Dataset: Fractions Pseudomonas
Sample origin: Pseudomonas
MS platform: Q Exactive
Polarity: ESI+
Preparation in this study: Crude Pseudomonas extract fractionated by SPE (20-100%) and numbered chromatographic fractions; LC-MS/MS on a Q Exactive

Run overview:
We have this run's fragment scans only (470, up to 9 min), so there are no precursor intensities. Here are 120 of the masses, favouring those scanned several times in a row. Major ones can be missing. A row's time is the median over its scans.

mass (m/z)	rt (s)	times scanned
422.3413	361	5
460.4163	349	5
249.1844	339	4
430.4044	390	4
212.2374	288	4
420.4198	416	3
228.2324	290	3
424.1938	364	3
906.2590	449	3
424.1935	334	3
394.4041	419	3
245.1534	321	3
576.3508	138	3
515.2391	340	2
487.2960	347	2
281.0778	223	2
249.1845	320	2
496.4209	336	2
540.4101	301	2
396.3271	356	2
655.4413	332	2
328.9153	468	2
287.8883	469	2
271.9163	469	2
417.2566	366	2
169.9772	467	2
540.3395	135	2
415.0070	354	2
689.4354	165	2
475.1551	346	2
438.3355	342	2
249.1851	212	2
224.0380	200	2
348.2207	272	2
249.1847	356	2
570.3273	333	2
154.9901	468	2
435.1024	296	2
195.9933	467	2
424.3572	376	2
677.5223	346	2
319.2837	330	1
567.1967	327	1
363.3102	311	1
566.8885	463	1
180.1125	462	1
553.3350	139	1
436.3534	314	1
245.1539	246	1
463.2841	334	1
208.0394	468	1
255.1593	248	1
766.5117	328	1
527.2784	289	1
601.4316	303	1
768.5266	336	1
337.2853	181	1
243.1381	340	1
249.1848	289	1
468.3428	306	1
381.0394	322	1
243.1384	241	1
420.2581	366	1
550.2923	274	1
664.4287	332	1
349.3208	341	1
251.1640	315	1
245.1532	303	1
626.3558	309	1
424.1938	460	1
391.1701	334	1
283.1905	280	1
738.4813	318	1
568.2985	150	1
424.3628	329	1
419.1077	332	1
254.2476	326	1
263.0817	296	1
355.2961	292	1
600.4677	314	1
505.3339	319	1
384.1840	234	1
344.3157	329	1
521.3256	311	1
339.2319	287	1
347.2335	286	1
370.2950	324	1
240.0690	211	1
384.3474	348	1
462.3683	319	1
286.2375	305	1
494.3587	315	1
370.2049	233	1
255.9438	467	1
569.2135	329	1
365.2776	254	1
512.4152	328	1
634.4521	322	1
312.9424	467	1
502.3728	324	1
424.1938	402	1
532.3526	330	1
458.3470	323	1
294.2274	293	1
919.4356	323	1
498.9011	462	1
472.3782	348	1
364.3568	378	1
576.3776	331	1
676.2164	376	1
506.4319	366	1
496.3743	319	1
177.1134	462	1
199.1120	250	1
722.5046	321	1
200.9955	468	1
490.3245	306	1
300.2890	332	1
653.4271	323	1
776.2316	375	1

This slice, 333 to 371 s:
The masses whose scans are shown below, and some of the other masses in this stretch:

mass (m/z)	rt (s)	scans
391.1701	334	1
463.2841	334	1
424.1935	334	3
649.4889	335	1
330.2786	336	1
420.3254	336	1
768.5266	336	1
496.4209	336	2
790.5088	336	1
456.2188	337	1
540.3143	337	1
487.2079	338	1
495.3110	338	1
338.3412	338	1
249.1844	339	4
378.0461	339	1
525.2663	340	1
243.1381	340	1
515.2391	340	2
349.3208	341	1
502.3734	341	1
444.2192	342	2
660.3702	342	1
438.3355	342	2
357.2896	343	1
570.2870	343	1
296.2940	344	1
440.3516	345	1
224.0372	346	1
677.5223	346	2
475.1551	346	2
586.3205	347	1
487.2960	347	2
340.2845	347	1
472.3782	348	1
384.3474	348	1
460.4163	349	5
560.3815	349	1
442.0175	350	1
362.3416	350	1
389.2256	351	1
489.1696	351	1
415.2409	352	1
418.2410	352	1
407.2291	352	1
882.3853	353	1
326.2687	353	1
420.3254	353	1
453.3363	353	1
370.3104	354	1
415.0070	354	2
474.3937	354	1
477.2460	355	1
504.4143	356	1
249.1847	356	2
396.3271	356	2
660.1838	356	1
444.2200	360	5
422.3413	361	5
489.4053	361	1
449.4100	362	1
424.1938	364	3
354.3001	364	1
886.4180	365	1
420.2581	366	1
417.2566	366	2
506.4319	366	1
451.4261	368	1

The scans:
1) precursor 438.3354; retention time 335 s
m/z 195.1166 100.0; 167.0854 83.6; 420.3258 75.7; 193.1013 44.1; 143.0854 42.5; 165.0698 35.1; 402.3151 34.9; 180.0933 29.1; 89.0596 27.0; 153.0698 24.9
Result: Mass differences fit H2O to 420.3258, 2 H2O to 402.3151. Small ions: 143.0854 C11H11+, 89.0596 C4H9O2+. Commonly read as 89.0596 (polyethylene glycol unit), though other structures fit.

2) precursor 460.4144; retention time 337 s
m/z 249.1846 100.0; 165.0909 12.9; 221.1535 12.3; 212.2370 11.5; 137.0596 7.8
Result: Level 4: C30H53NO2 | [M+H]+.
Peak formulas, by exact mass:
249.1846 C16H25O2+
221.1535 C14H21O2+
212.2370 C14H30N+
165.0909 C10H13O2+
137.0596 C8H9O2+

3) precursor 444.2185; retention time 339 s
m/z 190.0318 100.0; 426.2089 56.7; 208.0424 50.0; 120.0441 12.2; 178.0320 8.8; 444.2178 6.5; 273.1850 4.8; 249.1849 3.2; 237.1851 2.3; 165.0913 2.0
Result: Ion C25H34NO4S+, likely [M+H]+ of C25H33NO4S; structure open. (p = 0.97).
Peak formulas, by exact mass:
444.2178 precursor
426.2089 C25H32NO3S+
273.1850 C18H25O2+
208.0424 C10H10NO2S+
190.0318 C10H8NOS+
178.0320 C9H8NOS+
120.0441 C7H6NO+

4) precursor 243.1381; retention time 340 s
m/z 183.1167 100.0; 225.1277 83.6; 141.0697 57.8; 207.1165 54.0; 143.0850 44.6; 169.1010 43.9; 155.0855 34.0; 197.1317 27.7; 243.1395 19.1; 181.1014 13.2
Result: The ion is C16H19O2+. (p = 1.00).
Peak formulas, by exact mass:
243.1395 precursor
225.1277 C16H17O+
207.1165 C16H15+
197.1317 C15H17+
183.1167 C14H15+
181.1014 C14H13+
169.1010 C13H13+
155.0855 C12H11+
143.0850 C11H11+
141.0697 C11H9+

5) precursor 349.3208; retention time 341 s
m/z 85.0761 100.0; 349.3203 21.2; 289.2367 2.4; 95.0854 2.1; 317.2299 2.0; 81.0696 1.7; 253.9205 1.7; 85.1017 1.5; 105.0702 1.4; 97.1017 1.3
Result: Tentative composition C22H41N2O+. (p = 0.87).
Peak formulas, by exact mass:
349.3203 precursor
85.0761 C4H9N2+
Ranked candidates:
N-pyrrolidin-1-yloctadeca-9,12-dienamide, CCCCCC=CCC=CCCCCCCCC(=O)NN1CCCC1 as [M+H]+: 0.12
12-hydroxy-N-pyrrolidin-1-yloctadec-9-enamide, CCCCCCC(O)CC=CCCCCCCCC(=O)NN1CCCC1 as [M+H-H2O]+: 0.04
not listed: 0.84

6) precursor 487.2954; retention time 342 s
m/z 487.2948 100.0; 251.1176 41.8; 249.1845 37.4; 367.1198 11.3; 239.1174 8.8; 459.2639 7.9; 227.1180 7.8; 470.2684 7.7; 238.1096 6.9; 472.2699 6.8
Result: Tentative composition C31H39N2O3+. (p = 0.54).
Peak formulas, by exact mass:
487.2948 precursor
472.2699 C30H36N2O3+•
470.2684 C31H36NO3+
459.2639 C29H35N2O3+
251.1176 C16H15N2O+
249.1845 C16H25O2+
239.1174 C15H15N2O+
238.1096 C15H14N2O+•
227.1180 C14H15N2O+

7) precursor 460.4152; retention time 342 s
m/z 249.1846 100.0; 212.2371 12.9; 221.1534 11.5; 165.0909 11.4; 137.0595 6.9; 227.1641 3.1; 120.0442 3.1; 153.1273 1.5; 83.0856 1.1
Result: Best formula C30H53NO2 as [M+H]+; not identified further.
Peak formulas, by exact mass:
249.1846 C16H25O2+
221.1534 C14H21O2+
212.2371 C14H30N+
165.0909 C10H13O2+
137.0595 C8H9O2+

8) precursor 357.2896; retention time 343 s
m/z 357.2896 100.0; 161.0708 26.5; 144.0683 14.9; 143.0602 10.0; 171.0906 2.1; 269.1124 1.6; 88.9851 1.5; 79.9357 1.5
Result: Tentative composition C23H37N2O+. (p = 0.65).
Peak formulas, by exact mass:
357.2896 precursor
171.0906 C11H11N2+
161.0708 C9H9N2O+
144.0683 C9H8N2+•
143.0602 C9H7N2+

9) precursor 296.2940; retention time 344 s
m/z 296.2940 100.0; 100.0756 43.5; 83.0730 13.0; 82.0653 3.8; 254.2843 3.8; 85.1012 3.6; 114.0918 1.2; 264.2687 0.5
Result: Ion C19H38NO+, likely [M+H]+ of C19H37NO; structure open. (p = 0.72).
Peak formulas, by exact mass:
296.2940 precursor
254.2843 C17H36N+
100.0756 C5H10NO+
85.1012 C6H13+
82.0653 C5H8N+

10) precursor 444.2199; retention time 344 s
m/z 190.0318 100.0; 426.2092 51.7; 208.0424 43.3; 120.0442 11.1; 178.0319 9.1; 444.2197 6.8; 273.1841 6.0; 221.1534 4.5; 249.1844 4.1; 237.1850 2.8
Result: Ion C25H34NO4S+, likely [M+H]+ of C25H33NO4S; structure open. (p = 0.97).
Peak formulas, by exact mass:
444.2197 precursor
426.2092 C25H32NO3S+
273.1841 C18H25O2+
249.1844 C16H25O2+
221.1534 C14H21O2+
208.0424 C10H10NO2S+
190.0318 C10H8NOS+
178.0319 C9H8NOS+
120.0442 C7H6NO+

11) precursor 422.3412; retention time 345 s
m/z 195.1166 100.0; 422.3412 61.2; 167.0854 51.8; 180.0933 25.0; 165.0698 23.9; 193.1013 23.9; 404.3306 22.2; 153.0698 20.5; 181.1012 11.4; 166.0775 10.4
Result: The ion is C29H44NO+. (p = 0.98).
Peak formulas, by exact mass:
422.3412 precursor
404.3306 C29H42N+
195.1166 C15H15+
193.1013 C15H13+
181.1012 C14H13+
180.0933 C14H12+•
167.0854 C13H11+
166.0775 C13H10+•
165.0698 C13H9+
153.0698 C12H9+

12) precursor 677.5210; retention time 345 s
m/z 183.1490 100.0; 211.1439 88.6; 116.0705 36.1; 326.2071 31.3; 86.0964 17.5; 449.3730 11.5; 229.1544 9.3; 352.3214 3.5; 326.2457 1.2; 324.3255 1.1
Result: Small ions: 116.0705 C5H10NO2+, 86.0964 C5H12N+. Commonly read as 86.0964 (leucine or isoleucine immonium), though other structures fit. Ranked ion formulas (unconfirmed): C36H74N2O7P+ 0.27; C38H69N4O6+ 0.11.

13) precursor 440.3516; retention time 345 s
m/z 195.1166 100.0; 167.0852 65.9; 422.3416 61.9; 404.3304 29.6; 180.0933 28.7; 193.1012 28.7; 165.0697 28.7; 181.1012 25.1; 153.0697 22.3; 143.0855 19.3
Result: Tentative composition C29H46NO2+. (p = 0.79).
Peak formulas, by exact mass:
422.3416 C29H44NO+
404.3304 C29H42N+
195.1166 C15H15+
193.1012 C15H13+
181.1012 C14H13+
180.0933 C14H12+•
167.0852 C13H11+
165.0697 C13H9+
153.0697 C12H9+
143.0855 C11H11+

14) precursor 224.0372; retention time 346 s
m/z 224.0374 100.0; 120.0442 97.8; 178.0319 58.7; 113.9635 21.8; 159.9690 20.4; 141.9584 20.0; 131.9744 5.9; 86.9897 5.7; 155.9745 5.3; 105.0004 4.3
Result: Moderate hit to Dihydroaeruginoic acid, O=C(O)C1CSC(c2ccccc2O)=N1; C10H9NO3S as [M+H]+. The formula is firmer than the structure. Class: Organic acids and derivatives > Carboxylic acids and derivatives.
Peak formulas, by exact mass:
224.0374 precursor
178.0319 C9H8NOS+
120.0442 C7H6NO+
105.0004 C3H5O2S+
86.9897 C3H3OS+

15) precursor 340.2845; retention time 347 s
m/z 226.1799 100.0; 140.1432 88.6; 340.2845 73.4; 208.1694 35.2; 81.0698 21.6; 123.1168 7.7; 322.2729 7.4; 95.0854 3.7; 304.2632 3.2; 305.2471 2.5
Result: The ion is C20H38NO3+. (p = 1.00).
Peak formulas, by exact mass:
340.2845 precursor
322.2729 C20H36NO2+
226.1799 C13H24NO2+
208.1694 C13H22NO+
140.1432 C9H18N+
123.1168 C9H15+
81.0698 C6H9+

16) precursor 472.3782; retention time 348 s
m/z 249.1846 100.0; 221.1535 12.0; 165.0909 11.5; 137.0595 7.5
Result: The ion is C30H50NO3+. (p = 0.95).
Peak formulas, by exact mass:
249.1846 C16H25O2+
221.1535 C14H21O2+
165.0909 C10H13O2+
137.0595 C8H9O2+

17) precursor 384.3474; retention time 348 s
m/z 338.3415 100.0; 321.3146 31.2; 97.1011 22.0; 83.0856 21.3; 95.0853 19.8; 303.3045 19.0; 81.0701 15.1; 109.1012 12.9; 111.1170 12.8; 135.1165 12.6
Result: Ion C23H46NO3+, likely [M+H]+ of C23H45NO3; structure open. (p = 0.97).
Peak formulas, by exact mass:
338.3415 C22H44NO+
321.3146 C22H41O+
303.3045 C22H39+
135.1165 C10H15+
111.1170 C8H15+
109.1012 C8H13+
97.1011 C7H13+
95.0853 C7H11+
83.0856 C6H11+
81.0701 C6H9+
Ranked candidates for C23H45NO3 [M+H]+:
23-amino-23-oxotricosanoic acid, NC(=O)CCCCCCCCCCCCCCCCCCCCCC(=O)O: 0.14
not listed: 0.86

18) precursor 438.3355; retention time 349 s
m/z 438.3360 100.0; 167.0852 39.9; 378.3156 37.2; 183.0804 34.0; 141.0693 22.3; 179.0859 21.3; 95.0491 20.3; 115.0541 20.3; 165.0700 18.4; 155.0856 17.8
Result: Tentative composition C29H44NO2+. (p = 0.83).
Peak formulas, by exact mass:
438.3360 precursor
378.3156 C27H40N+
183.0804 C13H11O+
179.0859 C14H11+
167.0852 C13H11+
165.0700 C13H9+
155.0856 C12H11+
141.0693 C11H9+
115.0541 C9H7+
95.0491 C6H7O+

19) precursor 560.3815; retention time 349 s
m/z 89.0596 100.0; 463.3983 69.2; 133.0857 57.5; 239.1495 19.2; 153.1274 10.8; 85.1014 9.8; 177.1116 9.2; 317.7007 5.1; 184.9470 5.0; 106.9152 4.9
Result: Tentatively CCCCCCCCCCCCCCCCOCCOCCOCCOCCOCCOS(=O)(=O)O or a related isomer (C26H54O9S, [M+NH4]+). (p = 0.51). Likely class: Organic sulfuric acids and derivatives.
Peak formulas, by exact mass:
463.3983 C26H55O6+
239.1495 C10H23O6+
177.1116 C8H17O4+
153.1274 C10H17O+
133.0857 C6H13O3+
89.0596 C4H9O2+
85.1014 C6H13+

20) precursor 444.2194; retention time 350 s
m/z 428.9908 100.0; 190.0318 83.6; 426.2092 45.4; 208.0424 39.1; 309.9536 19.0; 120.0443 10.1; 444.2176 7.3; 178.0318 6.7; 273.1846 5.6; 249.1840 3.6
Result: Ion C25H34NO4S+, likely [M+H]+ of C25H33NO4S; structure open. (p = 0.92).
Peak formulas, by exact mass:
444.2176 precursor
426.2092 C25H32NO3S+
273.1846 C18H25O2+
208.0424 C10H10NO2S+
190.0318 C10H8NOS+
178.0318 C9H8NOS+
120.0443 C7H6NO+

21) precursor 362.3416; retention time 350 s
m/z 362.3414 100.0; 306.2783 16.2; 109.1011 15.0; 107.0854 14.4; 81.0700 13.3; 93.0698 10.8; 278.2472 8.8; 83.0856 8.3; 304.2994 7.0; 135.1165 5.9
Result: The ion is C24H44NO+. (p = 1.00).
Peak formulas, by exact mass:
362.3414 precursor
306.2783 C20H36NO+
304.2994 C21H38N+
278.2472 C18H32NO+
135.1165 C10H15+
109.1011 C8H13+
107.0854 C8H11+
93.0698 C7H9+
83.0856 C6H11+
81.0700 C6H9+

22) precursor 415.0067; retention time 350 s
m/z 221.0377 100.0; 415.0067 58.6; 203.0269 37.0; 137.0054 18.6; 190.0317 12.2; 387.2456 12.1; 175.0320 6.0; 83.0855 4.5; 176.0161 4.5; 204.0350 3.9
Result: Ranked ion formulas (unconfirmed): C20H13Cl2N2O2S+ 0.15.

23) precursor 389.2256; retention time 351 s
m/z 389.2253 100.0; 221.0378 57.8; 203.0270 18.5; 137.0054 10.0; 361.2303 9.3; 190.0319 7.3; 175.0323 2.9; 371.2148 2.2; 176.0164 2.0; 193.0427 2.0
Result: Tentative composition C22H33N2O2S+. (p = 0.53).
Peak formulas, by exact mass:
389.2253 precursor
361.2303 C21H33N2OS+
221.0378 C10H9N2O2S+
203.0270 C10H7N2OS+
190.0319 C10H8NOS+
175.0323 C9H7N2S+
137.0054 C7H5OS+

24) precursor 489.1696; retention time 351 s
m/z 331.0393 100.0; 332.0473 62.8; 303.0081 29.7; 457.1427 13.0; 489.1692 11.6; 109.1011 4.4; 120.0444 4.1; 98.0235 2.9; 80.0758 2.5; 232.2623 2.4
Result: Mass differences fit CH4O to 457.1427. Ranked ion formulas (unconfirmed): C24H29N2O7S+ 0.12.

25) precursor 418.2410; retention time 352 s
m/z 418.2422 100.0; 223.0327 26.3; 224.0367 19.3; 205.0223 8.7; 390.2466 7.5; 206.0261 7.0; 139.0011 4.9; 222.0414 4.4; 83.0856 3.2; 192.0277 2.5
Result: Mass differences fit CO to 390.2466. Small ions: 83.0856 C6H11+.

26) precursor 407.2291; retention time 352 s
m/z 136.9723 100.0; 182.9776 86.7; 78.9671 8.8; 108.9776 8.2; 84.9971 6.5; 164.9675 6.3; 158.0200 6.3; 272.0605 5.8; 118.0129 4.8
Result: Ion C20H39O4S2+, likely [M+H]+ of C20H38O4S2; structure open. (p = 0.87).
Peak formulas, by exact mass:
182.9776 C4H7O4S2+
164.9675 C4H5O3S2+
136.9723 C3H5O2S2+
108.9776 C2H5OS2+
78.9671 CH3S2+
Ranked candidates for C20H38O4S2 [M+H]+:
CCCCC(CC)COC(=O)CSSCC(=O)OCC(CC)CCCC: 0.40
CC(C)CCCCCOC(=O)CSSCC(=O)OCCCCCC(C)C: 0.06
octyl 2-[(2-octoxy-2-oxoethyl)disulfanyl]acetate, CCCCCCCCOC(=O)CSSCC(=O)OCCCCCCCC: 0.04
not listed: 0.50

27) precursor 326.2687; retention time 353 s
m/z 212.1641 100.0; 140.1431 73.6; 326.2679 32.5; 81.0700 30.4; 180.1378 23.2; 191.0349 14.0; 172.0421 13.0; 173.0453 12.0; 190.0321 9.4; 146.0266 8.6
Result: Tentative composition C19H36NO3+. (p = 0.90).
Peak formulas, by exact mass:
326.2679 precursor
212.1641 C12H22NO2+
180.1378 C11H18NO+
140.1431 C9H18N+
81.0700 C6H9+

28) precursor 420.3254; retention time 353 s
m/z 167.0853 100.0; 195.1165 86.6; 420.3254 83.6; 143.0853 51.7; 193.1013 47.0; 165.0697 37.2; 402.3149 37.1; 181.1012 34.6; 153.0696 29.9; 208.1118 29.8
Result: Tentative composition C29H42NO+. This ion alone may not settle the call. (p = 0.78).
Peak formulas, by exact mass:
420.3254 precursor
402.3149 C29H40N+
208.1118 C15H14N+
195.1165 C15H15+
193.1013 C15H13+
181.1012 C14H13+
167.0853 C13H11+
165.0697 C13H9+
153.0696 C12H9+
143.0853 C11H11+

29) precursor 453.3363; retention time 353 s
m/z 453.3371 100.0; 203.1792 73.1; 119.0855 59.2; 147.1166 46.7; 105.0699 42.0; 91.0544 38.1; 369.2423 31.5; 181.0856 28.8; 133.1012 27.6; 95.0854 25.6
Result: The ion is C30H45O3+. (p = 1.00).
Peak formulas, by exact mass:
453.3371 precursor
369.2423 C24H33O3+
203.1792 C15H23+
181.0856 C10H13O3+
147.1166 C11H15+
133.1012 C10H13+
119.0855 C9H11+
105.0699 C8H9+
95.0854 C7H11+
91.0544 C7H7+

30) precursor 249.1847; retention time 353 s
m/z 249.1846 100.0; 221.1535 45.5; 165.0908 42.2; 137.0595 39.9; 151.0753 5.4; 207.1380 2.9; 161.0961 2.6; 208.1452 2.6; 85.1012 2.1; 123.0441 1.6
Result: The ion is C16H25O2+. (p = 1.00).
Peak formulas, by exact mass:
249.1846 precursor
221.1535 C14H21O2+
207.1380 C13H19O2+
165.0908 C10H13O2+
161.0961 C11H13O+
151.0753 C9H11O2+
137.0595 C8H9O2+
85.1012 C6H13+

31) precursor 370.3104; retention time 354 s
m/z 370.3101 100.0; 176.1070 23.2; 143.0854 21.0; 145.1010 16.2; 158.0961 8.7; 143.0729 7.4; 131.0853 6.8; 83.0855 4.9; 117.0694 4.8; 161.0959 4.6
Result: Ion C25H40NO+, likely [M+H]+ of C25H39NO; structure open. (p = 0.72).
Peak formulas, by exact mass:
370.3101 precursor
176.1070 C11H14NO+
161.0959 C11H13O+
158.0961 C11H12N+
145.1010 C11H13+
143.0854 C11H11+
143.0729 C10H9N+•
131.0853 C10H11+
117.0694 C9H9+
83.0855 C6H11+

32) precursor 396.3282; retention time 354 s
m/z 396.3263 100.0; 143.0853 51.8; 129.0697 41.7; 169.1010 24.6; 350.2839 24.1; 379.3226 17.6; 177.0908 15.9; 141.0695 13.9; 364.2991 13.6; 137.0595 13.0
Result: The ion is C27H42NO+. (p = 0.99).
Peak formulas, by exact mass:
396.3263 precursor
379.3226 C27H41N+•
364.2991 C26H38N+
350.2839 C25H36N+
169.1010 C13H13+
143.0853 C11H11+
141.0695 C11H9+
129.0697 C10H9+

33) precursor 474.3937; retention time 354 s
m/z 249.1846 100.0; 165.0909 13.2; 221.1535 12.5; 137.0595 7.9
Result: The ion is C30H52NO3+. (p = 0.94).
Peak formulas, by exact mass:
249.1846 C16H25O2+
221.1535 C14H21O2+
165.0909 C10H13O2+
137.0595 C8H9O2+

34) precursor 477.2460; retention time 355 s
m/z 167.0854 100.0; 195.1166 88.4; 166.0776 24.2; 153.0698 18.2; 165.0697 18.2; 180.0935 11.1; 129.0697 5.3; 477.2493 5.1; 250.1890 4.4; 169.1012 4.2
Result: Small ions: 129.0697 C10H9+. Ranked ion formulas (unconfirmed): C24H38NaO8+ 0.13.

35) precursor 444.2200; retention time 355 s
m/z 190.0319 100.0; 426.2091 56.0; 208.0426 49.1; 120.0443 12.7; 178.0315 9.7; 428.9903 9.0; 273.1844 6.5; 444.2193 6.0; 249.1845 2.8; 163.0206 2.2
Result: Ion C25H34NO4S+, likely [M+H]+ of C25H33NO4S; structure open. (p = 0.97).
Peak formulas, by exact mass:
444.2193 precursor
426.2091 C25H32NO3S+
273.1844 C18H25O2+
208.0426 C10H10NO2S+
190.0319 C10H8NOS+
178.0315 C9H8NOS+
120.0443 C7H6NO+

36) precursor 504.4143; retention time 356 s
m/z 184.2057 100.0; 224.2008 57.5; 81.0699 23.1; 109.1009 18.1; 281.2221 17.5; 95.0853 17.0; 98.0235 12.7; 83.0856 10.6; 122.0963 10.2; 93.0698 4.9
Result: Small ions: 122.0963 C8H12N+, 109.1009 C8H13+, 98.0235 C4H4NO2+, 95.0853 C7H11+, 83.0856 C6H11+, 81.0699 C6H9+. Ranked ion formulas (unconfirmed): C30H54N3O3+ 0.15.

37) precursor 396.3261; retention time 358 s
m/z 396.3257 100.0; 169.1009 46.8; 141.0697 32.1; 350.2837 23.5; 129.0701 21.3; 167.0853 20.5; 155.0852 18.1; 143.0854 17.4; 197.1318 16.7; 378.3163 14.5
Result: Tentative composition C27H42NO+. (p = 0.72).
Peak formulas, by exact mass:
396.3257 precursor
378.3163 C27H40N+
350.2837 C25H36N+
197.1318 C15H17+
169.1009 C13H13+
167.0853 C13H11+
155.0852 C12H11+
143.0854 C11H11+
141.0697 C11H9+
129.0701 C10H9+

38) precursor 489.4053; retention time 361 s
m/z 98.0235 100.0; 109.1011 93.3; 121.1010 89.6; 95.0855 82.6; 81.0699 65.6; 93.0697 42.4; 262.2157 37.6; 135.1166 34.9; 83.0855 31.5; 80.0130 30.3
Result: Tentative composition C30H53N2O3+. (p = 0.81).
Peak formulas, by exact mass:
262.2157 C17H28NO+
135.1166 C10H15+
121.1010 C9H13+
109.1011 C8H13+
98.0235 C4H4NO2+
95.0855 C7H11+
93.0697 C7H9+
83.0855 C6H11+
81.0699 C6H9+
80.0130 C4H2NO+

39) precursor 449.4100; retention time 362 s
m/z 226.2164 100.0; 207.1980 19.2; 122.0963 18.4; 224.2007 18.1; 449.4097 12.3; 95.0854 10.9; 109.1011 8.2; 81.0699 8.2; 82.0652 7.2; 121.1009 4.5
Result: Tentative composition C28H53N2O2+. (p = 0.61).
Peak formulas, by exact mass:
449.4097 precursor
226.2164 C14H28NO+
224.2007 C14H26NO+
122.0963 C8H12N+
121.1009 C9H13+
109.1011 C8H13+
95.0854 C7H11+
82.0652 C5H8N+
81.0699 C6H9+
Ranked candidates for C28H52N2O2 [M+H]+:
CCCCCCCCCCCC(=O)C(C)=NN=C(C)C(=O)CCCCCCCCCCC: 0.21
not listed: 0.79

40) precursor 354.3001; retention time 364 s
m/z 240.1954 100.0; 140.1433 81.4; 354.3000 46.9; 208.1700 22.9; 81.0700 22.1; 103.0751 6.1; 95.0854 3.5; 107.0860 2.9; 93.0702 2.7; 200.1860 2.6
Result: Ion C21H40NO3+, likely [M+H]+ of C21H39NO3; structure open. (p = 0.77).
Peak formulas, by exact mass:
354.3000 precursor
240.1954 C14H26NO2+
208.1700 C13H22NO+
140.1433 C9H18N+
103.0751 C5H11O2+
81.0700 C6H9+

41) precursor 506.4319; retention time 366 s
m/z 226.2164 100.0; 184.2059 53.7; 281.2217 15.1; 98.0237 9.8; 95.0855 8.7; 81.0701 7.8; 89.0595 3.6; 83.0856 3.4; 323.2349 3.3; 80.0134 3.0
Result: Tentative composition C30H56N3O3+. This ion alone may not settle the call. (p = 0.71).
Peak formulas, by exact mass:
281.2217 C16H29N2O2+
226.2164 C14H28NO+
184.2059 C12H26N+
98.0237 C4H4NO2+
95.0855 C7H11+
81.0701 C6H9+

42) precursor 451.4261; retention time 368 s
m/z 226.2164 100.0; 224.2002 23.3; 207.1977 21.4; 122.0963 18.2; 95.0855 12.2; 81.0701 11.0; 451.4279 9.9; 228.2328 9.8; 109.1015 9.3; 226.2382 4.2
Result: Ion C28H55N2O2+. It halves on fragmentation, so it may be [2M+H]+ of C14H27NO.
Peak formulas, by exact mass:
451.4279 precursor
228.2328 C14H30NO+
226.2164 C14H28NO+
224.2002 C14H26NO+
122.0963 C8H12N+
109.1015 C8H13+
95.0855 C7H11+
81.0701 C6H9+

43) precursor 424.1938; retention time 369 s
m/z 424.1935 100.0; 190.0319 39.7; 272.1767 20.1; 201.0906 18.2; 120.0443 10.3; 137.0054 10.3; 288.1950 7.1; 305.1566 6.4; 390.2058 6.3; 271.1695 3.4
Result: C25H30NO3S+ fits the precursor's mass; [M+H]+ of C25H29NO3S. Structure not assigned.
Peak formulas, by exact mass:
424.1935 precursor
390.2058 C25H28NO3+
305.1566 C18H25O2S+
288.1950 C18H26NO2+
272.1767 C18H24O2+•
271.1695 C18H23O2+
201.0906 C13H13O2+
190.0319 C10H8NOS+
137.0054 C7H5OS+
120.0443 C7H6NO+

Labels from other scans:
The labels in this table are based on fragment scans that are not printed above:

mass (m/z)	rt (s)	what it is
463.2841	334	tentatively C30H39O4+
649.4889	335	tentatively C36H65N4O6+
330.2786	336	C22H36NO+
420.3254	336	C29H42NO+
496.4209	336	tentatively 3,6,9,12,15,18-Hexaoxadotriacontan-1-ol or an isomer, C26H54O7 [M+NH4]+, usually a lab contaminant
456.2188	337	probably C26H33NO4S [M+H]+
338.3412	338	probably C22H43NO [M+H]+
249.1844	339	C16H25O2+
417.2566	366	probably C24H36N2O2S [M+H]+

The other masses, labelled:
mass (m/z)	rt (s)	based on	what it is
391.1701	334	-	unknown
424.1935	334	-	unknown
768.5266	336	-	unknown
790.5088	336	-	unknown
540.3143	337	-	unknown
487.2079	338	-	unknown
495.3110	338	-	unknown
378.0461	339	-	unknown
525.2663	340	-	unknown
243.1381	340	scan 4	C16H19O2+
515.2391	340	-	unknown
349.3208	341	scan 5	tentatively C22H41N2O+
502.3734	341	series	probably an ethoxylated polymer, in a series 44.026 Da apart in neutral mass
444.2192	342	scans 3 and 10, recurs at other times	probably C25H33NO4S [M+H]+ (perhaps background, or a peak's tail)
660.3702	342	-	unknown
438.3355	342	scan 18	tentatively C29H44NO2+
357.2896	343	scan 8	tentatively C23H37N2O+
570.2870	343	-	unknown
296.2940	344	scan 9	probably C19H37NO [M+H]+
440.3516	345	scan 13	tentatively C29H46NO2+
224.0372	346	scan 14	tentatively Dihydroaeruginoic acid or an isomer, C10H9NO3S [M+H]+
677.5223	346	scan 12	unknown
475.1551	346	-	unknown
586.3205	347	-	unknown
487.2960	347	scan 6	tentatively C31H39N2O3+
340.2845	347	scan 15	C20H38NO3+
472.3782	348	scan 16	C30H50NO3+
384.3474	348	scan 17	probably C23H45NO3 [M+H]+
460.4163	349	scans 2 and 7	probably C30H53NO2 [M+H]+
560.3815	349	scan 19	tentatively CCCCCCCCCCCCCCCCOCCOCCOCCOCCOCCOS(=O)(=O)O or an isomer, C26H54O9S [M+NH4]+, usually a lab contaminant
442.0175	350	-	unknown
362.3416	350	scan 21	C24H44NO+
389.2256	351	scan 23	tentatively C22H33N2O2S+
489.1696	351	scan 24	unknown
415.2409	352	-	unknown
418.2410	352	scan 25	unknown
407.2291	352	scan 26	probably C20H38O4S2 [M+H]+
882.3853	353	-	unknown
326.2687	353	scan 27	tentatively C19H36NO3+
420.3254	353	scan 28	tentatively C29H42NO+
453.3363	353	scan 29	C30H45O3+
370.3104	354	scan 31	probably C25H39NO [M+H]+
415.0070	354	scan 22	unknown
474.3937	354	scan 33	C30H52NO3+
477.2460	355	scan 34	unknown
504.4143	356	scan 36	unknown
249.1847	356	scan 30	C16H25O2+
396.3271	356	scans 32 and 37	C27H42NO+
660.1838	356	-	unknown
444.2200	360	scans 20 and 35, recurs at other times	probably C25H33NO4S [M+H]+ (perhaps background, or a peak's tail)
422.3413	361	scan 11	C29H44NO+
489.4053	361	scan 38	tentatively C30H53N2O3+
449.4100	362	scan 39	tentatively C28H53N2O2+
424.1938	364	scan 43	probably C25H29NO3S [M+H]+
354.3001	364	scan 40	probably C21H39NO3 [M+H]+
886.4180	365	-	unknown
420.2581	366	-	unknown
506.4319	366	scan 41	tentatively C30H56N3O3+
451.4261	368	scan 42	C28H55N2O2+